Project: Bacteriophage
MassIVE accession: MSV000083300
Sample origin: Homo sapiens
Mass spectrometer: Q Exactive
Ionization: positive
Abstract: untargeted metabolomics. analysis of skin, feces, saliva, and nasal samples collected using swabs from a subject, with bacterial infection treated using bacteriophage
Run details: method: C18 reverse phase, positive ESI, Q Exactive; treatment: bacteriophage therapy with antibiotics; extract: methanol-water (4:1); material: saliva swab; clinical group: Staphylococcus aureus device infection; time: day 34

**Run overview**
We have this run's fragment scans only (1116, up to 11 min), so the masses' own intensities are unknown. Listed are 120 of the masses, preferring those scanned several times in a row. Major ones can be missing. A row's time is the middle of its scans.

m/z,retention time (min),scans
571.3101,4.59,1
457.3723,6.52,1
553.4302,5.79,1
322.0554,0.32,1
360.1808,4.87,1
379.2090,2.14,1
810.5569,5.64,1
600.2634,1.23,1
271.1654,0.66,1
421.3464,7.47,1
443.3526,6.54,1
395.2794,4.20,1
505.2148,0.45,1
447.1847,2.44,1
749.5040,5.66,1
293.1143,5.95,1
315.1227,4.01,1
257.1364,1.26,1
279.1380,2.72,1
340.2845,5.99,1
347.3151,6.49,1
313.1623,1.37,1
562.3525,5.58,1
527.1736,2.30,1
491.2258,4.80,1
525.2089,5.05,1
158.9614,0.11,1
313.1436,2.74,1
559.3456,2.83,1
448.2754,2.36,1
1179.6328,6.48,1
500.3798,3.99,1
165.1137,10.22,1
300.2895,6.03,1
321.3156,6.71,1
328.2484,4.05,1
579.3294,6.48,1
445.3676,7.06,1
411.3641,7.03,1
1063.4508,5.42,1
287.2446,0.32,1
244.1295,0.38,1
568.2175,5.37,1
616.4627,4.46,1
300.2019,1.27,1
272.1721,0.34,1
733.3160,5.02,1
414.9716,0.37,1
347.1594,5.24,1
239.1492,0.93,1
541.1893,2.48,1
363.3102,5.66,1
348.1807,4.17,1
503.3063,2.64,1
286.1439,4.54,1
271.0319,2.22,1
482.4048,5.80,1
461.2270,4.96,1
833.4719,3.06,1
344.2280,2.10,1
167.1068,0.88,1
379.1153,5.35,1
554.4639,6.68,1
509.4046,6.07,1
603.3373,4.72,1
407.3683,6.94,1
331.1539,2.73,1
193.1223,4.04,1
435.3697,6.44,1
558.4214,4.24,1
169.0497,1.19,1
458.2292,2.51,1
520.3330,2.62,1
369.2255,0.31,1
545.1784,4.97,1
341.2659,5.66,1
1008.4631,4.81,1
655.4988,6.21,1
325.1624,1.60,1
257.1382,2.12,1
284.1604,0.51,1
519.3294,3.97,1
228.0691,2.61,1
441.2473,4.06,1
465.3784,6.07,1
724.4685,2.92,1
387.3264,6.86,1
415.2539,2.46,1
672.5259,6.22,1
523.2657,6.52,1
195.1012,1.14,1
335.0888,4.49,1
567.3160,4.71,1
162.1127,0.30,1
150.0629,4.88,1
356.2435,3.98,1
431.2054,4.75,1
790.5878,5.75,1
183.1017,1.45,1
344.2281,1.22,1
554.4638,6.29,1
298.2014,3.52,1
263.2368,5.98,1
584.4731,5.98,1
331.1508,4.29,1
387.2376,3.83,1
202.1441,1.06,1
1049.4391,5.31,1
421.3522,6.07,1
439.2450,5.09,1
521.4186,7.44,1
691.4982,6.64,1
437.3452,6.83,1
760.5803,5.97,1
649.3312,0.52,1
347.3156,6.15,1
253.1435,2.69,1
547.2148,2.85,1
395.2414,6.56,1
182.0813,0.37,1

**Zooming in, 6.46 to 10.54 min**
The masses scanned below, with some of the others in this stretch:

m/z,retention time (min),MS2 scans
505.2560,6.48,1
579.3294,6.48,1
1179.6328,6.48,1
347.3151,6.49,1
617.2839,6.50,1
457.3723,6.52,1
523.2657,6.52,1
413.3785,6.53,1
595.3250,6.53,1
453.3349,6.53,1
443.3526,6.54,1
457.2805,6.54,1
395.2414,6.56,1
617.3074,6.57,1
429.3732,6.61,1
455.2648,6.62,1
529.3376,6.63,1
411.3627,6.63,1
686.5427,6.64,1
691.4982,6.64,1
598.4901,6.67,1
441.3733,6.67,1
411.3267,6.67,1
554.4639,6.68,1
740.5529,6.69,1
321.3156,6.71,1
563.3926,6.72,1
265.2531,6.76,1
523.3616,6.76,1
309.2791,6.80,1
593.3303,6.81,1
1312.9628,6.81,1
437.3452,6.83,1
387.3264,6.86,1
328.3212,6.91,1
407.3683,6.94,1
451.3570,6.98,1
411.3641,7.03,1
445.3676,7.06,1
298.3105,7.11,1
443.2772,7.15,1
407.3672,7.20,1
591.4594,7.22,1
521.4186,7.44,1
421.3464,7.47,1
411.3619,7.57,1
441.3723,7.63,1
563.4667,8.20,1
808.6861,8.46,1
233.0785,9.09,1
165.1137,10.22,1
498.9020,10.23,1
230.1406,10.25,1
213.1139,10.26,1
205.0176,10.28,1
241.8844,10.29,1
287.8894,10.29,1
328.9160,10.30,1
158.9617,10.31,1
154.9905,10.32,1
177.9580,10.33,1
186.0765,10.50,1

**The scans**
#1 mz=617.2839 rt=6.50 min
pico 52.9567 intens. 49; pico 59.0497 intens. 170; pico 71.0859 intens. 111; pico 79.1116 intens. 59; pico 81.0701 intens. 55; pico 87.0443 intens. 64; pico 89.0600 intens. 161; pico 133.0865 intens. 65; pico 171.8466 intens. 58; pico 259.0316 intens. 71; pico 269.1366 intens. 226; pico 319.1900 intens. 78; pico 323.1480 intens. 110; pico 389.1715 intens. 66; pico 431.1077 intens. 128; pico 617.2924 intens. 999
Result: Low-mass fragments fit 133.0865 C6H13O3+, 89.0600 C4H9O2+, 87.0443 C4H7O2+, 81.0701 C6H9+, 71.0859 C5H11+, 59.0497 C3H7O+. No confident formula. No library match.

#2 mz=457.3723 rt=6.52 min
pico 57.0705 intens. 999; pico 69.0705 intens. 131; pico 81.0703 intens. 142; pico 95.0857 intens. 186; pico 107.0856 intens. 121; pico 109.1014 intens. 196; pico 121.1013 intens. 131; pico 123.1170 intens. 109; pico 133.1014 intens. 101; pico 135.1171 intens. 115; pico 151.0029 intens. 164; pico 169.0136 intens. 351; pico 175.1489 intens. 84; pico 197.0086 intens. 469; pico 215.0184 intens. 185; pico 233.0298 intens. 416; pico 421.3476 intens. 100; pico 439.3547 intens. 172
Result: Low-mass fragments fit 135.1171 C10H15+, 133.1014 C10H13+, 123.1170 C9H15+, 121.1013 C9H13+, 109.1014 C8H13+, 107.0856 C8H11+, 95.0857 C7H11+, 81.0703 C6H9+, 69.0705 C5H9+, 57.0705 C4H9+. No confident formula. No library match.

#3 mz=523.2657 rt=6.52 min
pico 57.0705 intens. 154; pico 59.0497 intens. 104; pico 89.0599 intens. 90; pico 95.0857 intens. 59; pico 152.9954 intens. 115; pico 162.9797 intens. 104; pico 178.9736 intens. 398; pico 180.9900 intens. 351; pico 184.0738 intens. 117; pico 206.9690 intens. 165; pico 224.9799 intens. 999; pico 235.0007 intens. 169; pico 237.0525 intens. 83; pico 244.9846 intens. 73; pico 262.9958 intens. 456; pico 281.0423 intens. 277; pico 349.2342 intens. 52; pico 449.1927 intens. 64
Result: Low-mass fragments fit 95.0857 C7H11+, 89.0599 C4H9O2+, 59.0497 C3H7O+, 57.0705 C4H9+. Candidate ion formulas, none certain: C24H44O10P+ 0.16. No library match.

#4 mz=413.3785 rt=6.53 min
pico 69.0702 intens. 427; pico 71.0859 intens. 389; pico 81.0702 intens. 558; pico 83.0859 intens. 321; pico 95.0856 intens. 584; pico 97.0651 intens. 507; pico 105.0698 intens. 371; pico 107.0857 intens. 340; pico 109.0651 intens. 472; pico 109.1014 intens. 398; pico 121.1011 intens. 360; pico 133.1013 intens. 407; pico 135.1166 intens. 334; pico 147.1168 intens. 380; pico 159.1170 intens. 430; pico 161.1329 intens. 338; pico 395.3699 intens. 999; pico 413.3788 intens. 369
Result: Composition C29H49O+; not identified further. Class: Steroids and steroid derivatives.
Peak assignments: 413.3788 C29H49O+ precursor; 161.1329 C12H17+; 159.1170 C12H15+; 147.1168 C11H15+; 135.1166 C10H15+; 133.1013 C10H13+; 121.1011 C9H13+; 109.1014 C8H13+; 109.0651 C7H9O+; 107.0857 C8H11+; 105.0698 C8H9+; 97.0651 C6H9O+; 95.0856 C7H11+; 83.0859 C6H11+; 81.0702 C6H9+; 71.0859 C5H11+; 69.0702 C5H9+
Structure candidates for C29H48O [M+H]+, most likely first: Vitamin D5, C=C1CCC(O)CC1=CC=C1CCCC2(C)C1CCC2C(C)CCC(CC)C(C)C, p=22%; C=C1CCC(O)CC1=CC=C1CCCC2(C)C1CCC2C(C)(C)CCC(C)C(C)C, p=4%; something else, p=74%

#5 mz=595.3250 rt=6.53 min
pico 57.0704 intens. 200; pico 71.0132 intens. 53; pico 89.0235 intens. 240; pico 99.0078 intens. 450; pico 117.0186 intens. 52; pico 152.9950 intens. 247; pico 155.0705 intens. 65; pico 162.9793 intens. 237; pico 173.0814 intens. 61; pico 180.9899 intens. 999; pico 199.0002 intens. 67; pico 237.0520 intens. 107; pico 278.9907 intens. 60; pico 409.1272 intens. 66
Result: Best ion formula, uncertain: C28H52O11P+.
Peak assignments: 409.1272 C16H26O10P+; 278.9907 C8H8O9P+; 237.0520 C8H14O6P+; 199.0002 C4H8O7P+; 180.9899 C4H6O6P+; 173.0814 C8H13O4+; 162.9793 C4H4O5P+; 155.0705 C8H11O3+; 152.9950 C3H6O5P+; 117.0186 C4H5O4+; 99.0078 C4H3O3+; 89.0235 C3H5O3+; 71.0132 C3H3O2+; 57.0704 C4H9+

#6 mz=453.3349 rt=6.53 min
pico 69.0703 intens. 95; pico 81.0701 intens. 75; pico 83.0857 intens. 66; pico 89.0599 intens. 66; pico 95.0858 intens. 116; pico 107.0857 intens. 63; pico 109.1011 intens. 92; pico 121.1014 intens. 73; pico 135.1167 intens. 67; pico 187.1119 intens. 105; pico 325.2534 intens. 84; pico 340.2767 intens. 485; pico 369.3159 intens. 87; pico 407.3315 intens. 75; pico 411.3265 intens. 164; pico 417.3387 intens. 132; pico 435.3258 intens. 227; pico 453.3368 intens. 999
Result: Composition C28H46NaO3+; not identified further. This ion alone may not settle the call.
Peak assignments: 453.3368 C28H46NaO3+ precursor; 435.3258 C28H44NaO2+ (H2O lost); 417.3387 C27H45O3+ (CHNa lost); 411.3265 C28H43O2+; 369.3159 C26H41O+ (C2H5NaO2 lost); 340.2767 C24H36O+•; 325.2534 C23H33O+; 187.1119 C13H15O+; 135.1167 C10H15+; 121.1014 C9H13+; 109.1011 C8H13+; 107.0857 C8H11+; 95.0858 C7H11+; 83.0857 C6H11+; 81.0701 C6H9+; 69.0703 C5H9+

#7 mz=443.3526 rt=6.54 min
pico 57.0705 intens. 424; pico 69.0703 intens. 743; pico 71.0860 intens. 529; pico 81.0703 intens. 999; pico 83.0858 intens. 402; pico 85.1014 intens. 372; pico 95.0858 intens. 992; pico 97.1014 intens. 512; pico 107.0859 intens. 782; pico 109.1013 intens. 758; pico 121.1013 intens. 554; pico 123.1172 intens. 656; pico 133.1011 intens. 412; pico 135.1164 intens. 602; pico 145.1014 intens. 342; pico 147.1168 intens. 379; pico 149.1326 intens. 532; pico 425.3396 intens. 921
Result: Low-mass fragments fit 149.1326 C11H17+, 147.1168 C11H15+, 145.1014 C11H13+, 135.1164 C10H15+, 133.1011 C10H13+, 123.1172 C9H15+, 121.1013 C9H13+, 109.1013 C8H13+, 107.0859 C8H11+, 97.1014 C7H13+, 95.0858 C7H11+, 85.1014 C6H13+, 83.0858 C6H11+, 81.0703 C6H9+, 71.0860 C5H11+, 69.0703 C5H9+, 57.0705 C4H9+. No confident formula. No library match.

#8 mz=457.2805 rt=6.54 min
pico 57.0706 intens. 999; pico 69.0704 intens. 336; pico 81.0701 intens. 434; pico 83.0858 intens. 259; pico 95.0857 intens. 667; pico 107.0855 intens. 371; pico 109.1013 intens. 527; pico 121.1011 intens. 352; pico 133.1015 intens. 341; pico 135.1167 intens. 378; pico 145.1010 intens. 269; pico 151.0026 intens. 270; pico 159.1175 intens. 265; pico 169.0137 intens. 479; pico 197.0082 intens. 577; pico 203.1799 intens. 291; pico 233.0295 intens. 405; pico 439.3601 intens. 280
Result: C24H41O8+; most likely C24H40O8 as [M+H]+. No structure assigned.
Peak assignments: 233.0295 C8H9O8+; 203.1799 C15H23+; 197.0082 C8H5O6+; 169.0137 C7H5O5+; 159.1175 C12H15+; 145.1010 C11H13+; 135.1167 C10H15+; 133.1015 C10H13+; 121.1011 C9H13+; 109.1013 C8H13+; 107.0855 C8H11+; 95.0857 C7H11+; 83.0858 C6H11+; 81.0701 C6H9+; 69.0704 C5H9+; 57.0706 C4H9+

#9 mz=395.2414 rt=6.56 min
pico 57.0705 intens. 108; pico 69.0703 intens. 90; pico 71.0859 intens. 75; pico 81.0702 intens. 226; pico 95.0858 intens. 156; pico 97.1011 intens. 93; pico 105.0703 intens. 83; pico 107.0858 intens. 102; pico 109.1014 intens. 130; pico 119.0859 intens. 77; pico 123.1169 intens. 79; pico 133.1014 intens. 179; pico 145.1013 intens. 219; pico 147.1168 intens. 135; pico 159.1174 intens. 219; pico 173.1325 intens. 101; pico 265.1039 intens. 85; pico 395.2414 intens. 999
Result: Low-mass fragments fit 173.1325 C13H17+, 159.1174 C12H15+, 147.1168 C11H15+, 145.1013 C11H13+, 133.1014 C10H13+, 123.1169 C9H15+, 119.0859 C9H11+, 109.1014 C8H13+, 107.0858 C8H11+, 105.0703 C8H9+, 97.1011 C7H13+, 95.0858 C7H11+, 81.0702 C6H9+, 71.0859 C5H11+, 69.0703 C5H9+, 57.0705 C4H9+. Candidate ion formulas, none certain: C22H35O6+ 0.20. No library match.

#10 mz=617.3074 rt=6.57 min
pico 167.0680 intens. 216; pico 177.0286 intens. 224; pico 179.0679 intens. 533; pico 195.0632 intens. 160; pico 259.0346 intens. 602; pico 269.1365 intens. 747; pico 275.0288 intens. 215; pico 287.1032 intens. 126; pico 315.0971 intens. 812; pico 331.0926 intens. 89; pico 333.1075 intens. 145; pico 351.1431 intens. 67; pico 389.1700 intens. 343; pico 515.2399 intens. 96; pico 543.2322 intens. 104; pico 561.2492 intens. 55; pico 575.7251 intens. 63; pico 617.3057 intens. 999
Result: No confident formula. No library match.

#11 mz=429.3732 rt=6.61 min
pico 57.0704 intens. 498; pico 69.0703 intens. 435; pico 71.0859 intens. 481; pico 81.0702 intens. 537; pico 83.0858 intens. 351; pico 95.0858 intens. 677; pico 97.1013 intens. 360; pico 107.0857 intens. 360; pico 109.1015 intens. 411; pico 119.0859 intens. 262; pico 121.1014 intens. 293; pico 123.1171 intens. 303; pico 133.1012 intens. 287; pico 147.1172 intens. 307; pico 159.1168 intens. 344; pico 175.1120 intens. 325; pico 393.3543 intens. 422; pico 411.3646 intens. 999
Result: Low-mass fragments fit 159.1168 C12H15+, 147.1172 C11H15+, 133.1012 C10H13+, 123.1171 C9H15+, 121.1014 C9H13+, 119.0859 C9H11+, 109.1015 C8H13+, 107.0857 C8H11+, 97.1013 C7H13+, 95.0858 C7H11+, 83.0858 C6H11+, 81.0702 C6H9+, 71.0859 C5H11+, 69.0703 C5H9+, 57.0704 C4H9+. No confident formula. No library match.

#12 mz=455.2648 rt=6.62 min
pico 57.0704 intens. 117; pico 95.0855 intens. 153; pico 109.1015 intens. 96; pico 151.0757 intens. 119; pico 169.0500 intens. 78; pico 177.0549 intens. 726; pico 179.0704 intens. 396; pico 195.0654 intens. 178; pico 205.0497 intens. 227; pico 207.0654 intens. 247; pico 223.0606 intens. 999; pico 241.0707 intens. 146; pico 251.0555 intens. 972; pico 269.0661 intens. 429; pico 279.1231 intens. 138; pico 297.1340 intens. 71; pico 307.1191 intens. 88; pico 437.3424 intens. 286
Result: Best ion formula, uncertain: C24H39O8+.
Peak assignments: 297.1340 C15H21O6+; 279.1231 C15H19O5+; 269.0661 C12H13O7+; 241.0707 C11H13O6+; 223.0606 C11H11O5+; 207.0654 C11H11O4+; 205.0497 C11H9O4+; 195.0654 C10H11O4+; 179.0704 C10H11O3+; 177.0549 C10H9O3+; 169.0500 C8H9O4+; 151.0757 C9H11O2+; 109.1015 C8H13+; 95.0855 C7H11+; 57.0704 C4H9+

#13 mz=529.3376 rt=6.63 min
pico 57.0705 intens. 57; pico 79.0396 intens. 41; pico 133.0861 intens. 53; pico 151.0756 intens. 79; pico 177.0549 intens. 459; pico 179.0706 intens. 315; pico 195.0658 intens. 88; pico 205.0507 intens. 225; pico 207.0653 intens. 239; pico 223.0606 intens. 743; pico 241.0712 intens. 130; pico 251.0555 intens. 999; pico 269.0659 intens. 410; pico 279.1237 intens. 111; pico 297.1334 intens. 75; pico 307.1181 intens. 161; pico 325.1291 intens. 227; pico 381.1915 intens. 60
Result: Best ion formula, uncertain: C28H49O9+. This ion alone may not settle the call.
Peak assignments: 297.1334 C15H21O6+; 279.1237 C15H19O5+; 269.0659 C12H13O7+; 251.0555 C12H11O6+; 241.0712 C11H13O6+; 223.0606 C11H11O5+; 207.0653 C11H11O4+; 205.0507 C11H9O4+; 195.0658 C10H11O4+; 179.0706 C10H11O3+; 177.0549 C10H9O3+; 151.0756 C9H11O2+; 133.0861 C6H13O3+; 79.0396 C2H7O3+; 57.0705 C4H9+

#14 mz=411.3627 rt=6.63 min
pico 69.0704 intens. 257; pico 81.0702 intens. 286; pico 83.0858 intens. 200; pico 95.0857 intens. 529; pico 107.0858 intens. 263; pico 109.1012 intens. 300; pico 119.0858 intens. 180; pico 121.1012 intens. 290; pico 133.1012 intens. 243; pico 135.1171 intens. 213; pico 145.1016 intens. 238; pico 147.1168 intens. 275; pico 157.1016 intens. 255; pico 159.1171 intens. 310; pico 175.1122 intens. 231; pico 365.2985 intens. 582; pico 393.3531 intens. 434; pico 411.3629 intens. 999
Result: Composition C29H47O+; not identified further. Class: Steroids and steroid derivatives.
Peak assignments: 411.3629 C29H47O+ precursor; 393.3531 C29H45+ (H2O lost); 175.1122 C12H15O+; 159.1171 C12H15+; 157.1016 C12H13+; 147.1168 C11H15+; 145.1016 C11H13+; 135.1171 C10H15+; 133.1012 C10H13+; 121.1012 C9H13+; 119.0858 C9H11+; 109.1012 C8H13+; 107.0858 C8H11+; 95.0857 C7H11+; 83.0858 C6H11+; 81.0702 C6H9+; 69.0704 C5H9+

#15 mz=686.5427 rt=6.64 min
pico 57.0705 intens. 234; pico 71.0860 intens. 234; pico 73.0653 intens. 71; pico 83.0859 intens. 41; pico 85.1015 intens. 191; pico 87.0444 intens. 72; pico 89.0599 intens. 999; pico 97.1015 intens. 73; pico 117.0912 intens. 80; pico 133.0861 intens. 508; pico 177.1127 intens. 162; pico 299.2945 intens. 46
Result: Tentatively CCCCCCCCCCCCCCCOCCOCCOCCOCCOCCOCCOCCOCCOCCOCCO or a related isomer (C35H72O11, [M+NH4]+). Class: Organooxygen compounds.
Peak assignments: 299.2945 C19H39O2+; 177.1127 C8H17O4+; 133.0861 C6H13O3+; 117.0912 C6H13O2+; 97.1015 C7H13+; 89.0599 C4H9O2+; 87.0444 C4H7O2+; 85.1015 C6H13+; 83.0859 C6H11+; 73.0653 C4H9O+; 71.0860 C5H11+; 57.0705 C4H9+
Structure candidates for C35H72O11 [M+NH4]+, most likely first: CCCCCCCCCCCCCCCOCCOCCOCCOCCOCCOCCOCCOCCOCCOCCO, p=40%; something else, p=60%

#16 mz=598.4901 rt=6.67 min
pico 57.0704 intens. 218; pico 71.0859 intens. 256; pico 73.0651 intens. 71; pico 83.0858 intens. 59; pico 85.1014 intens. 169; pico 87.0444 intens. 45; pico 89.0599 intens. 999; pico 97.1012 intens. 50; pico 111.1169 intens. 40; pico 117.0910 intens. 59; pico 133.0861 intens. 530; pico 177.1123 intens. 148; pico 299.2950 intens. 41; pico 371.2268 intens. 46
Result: Tentatively CCCCCCCCCCCCCCCOCCOCCOCCOCCOCCOCCOCCOCCO or a related isomer (C31H64O9, [M+NH4]+). Class: Organooxygen compounds.
Peak assignments: 371.2268 C16H35O9+; 299.2950 C19H39O2+; 117.0910 C6H13O2+; 111.1169 C8H15+; 97.1012 C7H13+; 87.0444 C4H7O2+; 85.1014 C6H13+; 83.0858 C6H11+; 73.0651 C4H9O+; 71.0859 C5H11+; 57.0704 C4H9+

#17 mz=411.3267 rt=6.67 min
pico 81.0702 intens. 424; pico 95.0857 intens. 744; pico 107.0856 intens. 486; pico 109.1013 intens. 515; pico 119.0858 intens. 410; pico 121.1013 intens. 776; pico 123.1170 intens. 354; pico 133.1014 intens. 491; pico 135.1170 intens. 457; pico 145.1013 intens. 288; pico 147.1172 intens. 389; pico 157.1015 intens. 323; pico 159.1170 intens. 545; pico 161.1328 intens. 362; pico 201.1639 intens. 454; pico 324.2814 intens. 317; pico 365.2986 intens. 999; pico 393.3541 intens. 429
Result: Low-mass fragments fit 161.1328 C12H17+, 159.1170 C12H15+, 157.1015 C12H13+, 147.1172 C11H15+, 145.1013 C11H13+, 135.1170 C10H15+, 133.1014 C10H13+, 123.1170 C9H15+, 121.1013 C9H13+, 119.0858 C9H11+, 109.1013 C8H13+, 107.0856 C8H11+, 95.0857 C7H11+, 81.0702 C6H9+. No confident formula. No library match.

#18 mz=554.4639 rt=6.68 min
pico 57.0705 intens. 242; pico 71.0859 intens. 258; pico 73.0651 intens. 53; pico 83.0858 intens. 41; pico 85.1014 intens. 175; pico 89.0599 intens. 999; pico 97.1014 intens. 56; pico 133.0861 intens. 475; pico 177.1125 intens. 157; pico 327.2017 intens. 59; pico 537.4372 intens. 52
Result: Tentatively CCCCCCCCCCCCCCCOCCOCCOCCOCCOCCOCCOCCO or a related isomer (C29H60O8, [M+NH4]+). Class: Organooxygen compounds.
Peak assignments: 537.4372 C29H61O8+ (NH3 lost); 327.2017 C14H31O8+; 97.1014 C7H13+; 85.1014 C6H13+; 83.0858 C6H11+; 73.0651 C4H9O+; 71.0859 C5H11+; 57.0705 C4H9+

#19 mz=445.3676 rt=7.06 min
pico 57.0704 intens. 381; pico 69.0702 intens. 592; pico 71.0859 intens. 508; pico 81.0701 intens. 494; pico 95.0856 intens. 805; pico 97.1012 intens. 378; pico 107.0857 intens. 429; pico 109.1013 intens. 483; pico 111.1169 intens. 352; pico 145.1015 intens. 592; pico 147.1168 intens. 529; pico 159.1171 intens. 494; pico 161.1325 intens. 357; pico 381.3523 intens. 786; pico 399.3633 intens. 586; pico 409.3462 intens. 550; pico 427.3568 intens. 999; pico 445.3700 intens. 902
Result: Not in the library, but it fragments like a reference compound (CC(C)CCCC(C)C1CCC2C3CC4OC45CC(O)CCC5(C)C3CCC12C) offset by +42.0106 = +C2H2O. That gives C29H48O3 ([M+H]+). The link is tentative.
Peak assignments: 445.3700 C29H49O3+ precursor; 427.3568 C29H47O2+ (H2O lost); 409.3462 C29H45O+ (2 H2O lost); 161.1325 C12H17+; 159.1171 C12H15+; 147.1168 C11H15+; 145.1015 C11H13+; 109.1013 C8H13+; 107.0857 C8H11+; 97.1012 C7H13+; 95.0856 C7H11+; 81.0701 C6H9+; 71.0859 C5H11+; 69.0702 C5H9+

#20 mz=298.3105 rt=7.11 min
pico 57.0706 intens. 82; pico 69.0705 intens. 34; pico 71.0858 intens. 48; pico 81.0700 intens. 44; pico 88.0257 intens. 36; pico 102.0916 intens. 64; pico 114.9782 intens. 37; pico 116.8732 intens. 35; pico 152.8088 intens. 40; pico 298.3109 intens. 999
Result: Composition C19H40NO+; not identified further.
Peak assignments: 298.3109 C19H40NO+ precursor; 102.0916 C5H12NO+; 81.0700 C6H9+; 71.0858 C5H11+; 69.0705 C5H9+; 57.0706 C4H9+
Structure candidates for C19H39NO [M+H]+, most likely first: N-methyloctadecanamide, CCCCCCCCCCCCCCCCCC(=O)NC, p=17%; nonadecanamide, CCCCCCCCCCCCCCCCCCC(N)=O, p=9%; N-tetradecylpentanamide, CCCCCCCCCCCCCCNC(=O)CCCC, p=4%; something else, p=70%

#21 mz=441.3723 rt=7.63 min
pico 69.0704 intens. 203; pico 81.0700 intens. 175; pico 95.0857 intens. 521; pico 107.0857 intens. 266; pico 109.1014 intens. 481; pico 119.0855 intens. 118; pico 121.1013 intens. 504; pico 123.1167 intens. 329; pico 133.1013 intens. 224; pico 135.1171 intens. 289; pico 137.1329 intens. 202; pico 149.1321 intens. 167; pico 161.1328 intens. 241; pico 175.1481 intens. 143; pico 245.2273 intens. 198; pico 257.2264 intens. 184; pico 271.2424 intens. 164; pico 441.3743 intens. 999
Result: C30H49O2+; most likely C30H48O2 as [M+H]+. No structure assigned. Class: Prenol lipids.
Peak assignments: 441.3743 C30H49O2+ precursor; 271.2424 C20H31+; 257.2264 C19H29+; 245.2273 C18H29+; 175.1481 C13H19+; 161.1328 C12H17+; 149.1321 C11H17+; 137.1329 C10H17+; 135.1171 C10H15+; 133.1013 C10H13+; 123.1167 C9H15+; 121.1013 C9H13+; 119.0855 C9H11+; 109.1014 C8H13+; 107.0857 C8H11+; 95.0857 C7H11+; 81.0700 C6H9+; 69.0704 C5H9+
Structure candidates for C30H48O2 [M+H]+, most likely first: allobetulone, CC1(C)CCC23CCC4(C)C(CCC5C6(C)CCC(=O)C(C)(C)C6CCC54C)C2C1OC3, p=8%; Canophyllal, CC1C(=O)CCC2C1(C)CCC1C2(C)CCC2(C)C3CC(C)(C)CCC3(C=O)CCC12C, p=6%; something else, p=86%

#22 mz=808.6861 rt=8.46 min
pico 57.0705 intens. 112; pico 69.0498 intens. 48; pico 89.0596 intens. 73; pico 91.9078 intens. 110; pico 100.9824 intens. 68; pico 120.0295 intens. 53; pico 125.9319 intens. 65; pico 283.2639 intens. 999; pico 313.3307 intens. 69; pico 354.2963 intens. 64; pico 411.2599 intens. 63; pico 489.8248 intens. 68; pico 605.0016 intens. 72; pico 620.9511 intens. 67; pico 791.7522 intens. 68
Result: Low-mass fragments fit 89.0596 C4H9O2+, 57.0705 C4H9+. No confident formula. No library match.

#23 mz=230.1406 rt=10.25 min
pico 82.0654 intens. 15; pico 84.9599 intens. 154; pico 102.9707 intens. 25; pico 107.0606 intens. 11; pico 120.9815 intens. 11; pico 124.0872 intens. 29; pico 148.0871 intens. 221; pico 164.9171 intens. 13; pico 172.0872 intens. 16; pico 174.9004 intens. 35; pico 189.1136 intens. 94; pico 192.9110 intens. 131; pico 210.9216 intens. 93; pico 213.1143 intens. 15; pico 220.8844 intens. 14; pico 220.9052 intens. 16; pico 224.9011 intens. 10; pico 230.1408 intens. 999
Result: Best ion formula, uncertain: C12H16N5+.

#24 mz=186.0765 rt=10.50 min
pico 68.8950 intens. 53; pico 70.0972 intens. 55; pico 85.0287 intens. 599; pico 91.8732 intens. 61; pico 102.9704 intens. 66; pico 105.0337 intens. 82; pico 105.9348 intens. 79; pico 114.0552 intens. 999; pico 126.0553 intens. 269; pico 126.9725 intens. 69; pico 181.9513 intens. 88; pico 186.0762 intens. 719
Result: Composition C8H12NO4+; not identified further.
Peak assignments: 186.0762 C8H12NO4+ precursor; 126.0553 C6H8NO2+ (C2H4O2 lost); 114.0552 C5H8NO2+ (C3H4O2 lost); 105.0337 C7H5O+; 85.0287 C4H5O2+

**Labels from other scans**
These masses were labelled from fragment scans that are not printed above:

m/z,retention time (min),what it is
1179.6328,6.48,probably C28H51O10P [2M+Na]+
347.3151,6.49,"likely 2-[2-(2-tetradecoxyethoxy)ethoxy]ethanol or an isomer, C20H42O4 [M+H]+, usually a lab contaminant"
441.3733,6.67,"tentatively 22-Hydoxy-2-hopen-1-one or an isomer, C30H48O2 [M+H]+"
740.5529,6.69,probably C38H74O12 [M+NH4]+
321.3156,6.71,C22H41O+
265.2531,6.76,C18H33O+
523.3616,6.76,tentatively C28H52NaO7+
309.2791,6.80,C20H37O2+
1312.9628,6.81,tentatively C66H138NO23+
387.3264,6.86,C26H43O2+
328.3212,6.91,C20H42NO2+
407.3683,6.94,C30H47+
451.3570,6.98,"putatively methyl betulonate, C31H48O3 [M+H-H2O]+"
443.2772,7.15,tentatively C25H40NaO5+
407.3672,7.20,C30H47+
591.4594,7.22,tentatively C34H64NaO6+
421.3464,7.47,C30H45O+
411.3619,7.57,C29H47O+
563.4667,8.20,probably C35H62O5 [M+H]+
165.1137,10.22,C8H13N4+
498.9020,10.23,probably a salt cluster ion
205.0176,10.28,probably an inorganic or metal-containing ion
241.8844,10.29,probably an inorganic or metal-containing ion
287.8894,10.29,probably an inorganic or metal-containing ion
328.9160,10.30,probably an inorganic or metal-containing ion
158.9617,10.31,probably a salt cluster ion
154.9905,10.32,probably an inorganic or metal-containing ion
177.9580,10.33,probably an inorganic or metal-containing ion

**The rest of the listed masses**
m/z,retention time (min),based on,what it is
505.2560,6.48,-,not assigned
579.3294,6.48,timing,probably [M+H]+ of the molecule that gives 1179.6328 (C28H51O10P)
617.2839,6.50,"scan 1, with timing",probably [M+K]+ of the molecule that gives 1179.6328 (C28H51O10P)
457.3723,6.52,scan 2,not assigned
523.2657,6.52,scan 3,not assigned
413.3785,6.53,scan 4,C29H49O+
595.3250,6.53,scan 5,tentatively C28H52O11P+
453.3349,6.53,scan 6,probably C28H46NaO3+
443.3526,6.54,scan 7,not assigned
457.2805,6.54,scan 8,probably C24H40O8 [M+H]+
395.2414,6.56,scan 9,not assigned
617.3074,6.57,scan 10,not assigned
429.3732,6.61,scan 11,not assigned
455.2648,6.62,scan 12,tentatively C24H39O8+
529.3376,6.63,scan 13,tentatively C28H49O9+
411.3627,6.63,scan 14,C29H47O+
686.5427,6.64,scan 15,"tentatively CCCCCCCCCCCCCCCOCCOCCOCCOCCOCCOCCOCCOCCOCCOCCO or an isomer, C35H72O11 [M+NH4]+, usually a lab contaminant"
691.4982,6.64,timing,"probably [M+Na]+ of the molecule that gives 686.5427 (C35H72O11), usually a lab contaminant"
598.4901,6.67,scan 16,"tentatively CCCCCCCCCCCCCCCOCCOCCOCCOCCOCCOCCOCCOCCO or an isomer, C31H64O9 [M+NH4]+, usually a lab contaminant"
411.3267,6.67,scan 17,not assigned
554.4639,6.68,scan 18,"tentatively CCCCCCCCCCCCCCCOCCOCCOCCOCCOCCOCCOCCO or an isomer, C29H60O8 [M+NH4]+, usually a lab contaminant"
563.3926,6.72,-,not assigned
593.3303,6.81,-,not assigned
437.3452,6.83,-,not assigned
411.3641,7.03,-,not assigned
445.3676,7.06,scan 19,probably C29H48O3 [M+H]+
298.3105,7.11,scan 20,C19H40NO+
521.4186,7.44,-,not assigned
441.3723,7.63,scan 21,probably C30H48O2 [M+H]+
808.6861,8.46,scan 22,not assigned
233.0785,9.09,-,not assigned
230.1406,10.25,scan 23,tentatively C12H16N5+
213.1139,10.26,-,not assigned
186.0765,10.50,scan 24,C8H12NO4+

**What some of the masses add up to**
- At 6.48 min, 3 masses probably come from one molecule, C28H51O10P: 1179.6328 [2M+Na]+, 579.3294 [M+H]+ and 617.2839 [M+K]+.
- At 6.64 min, 2 masses probably come from one molecule, tentatively CCCCCCCCCCCCCCCOCCOCCOCCOCCOCCOCCOCCOCCOCCOCCO or an isomer (C35H72O11), usually a lab contaminant: 686.5427 [M+NH4]+ and 691.4982 [M+Na]+.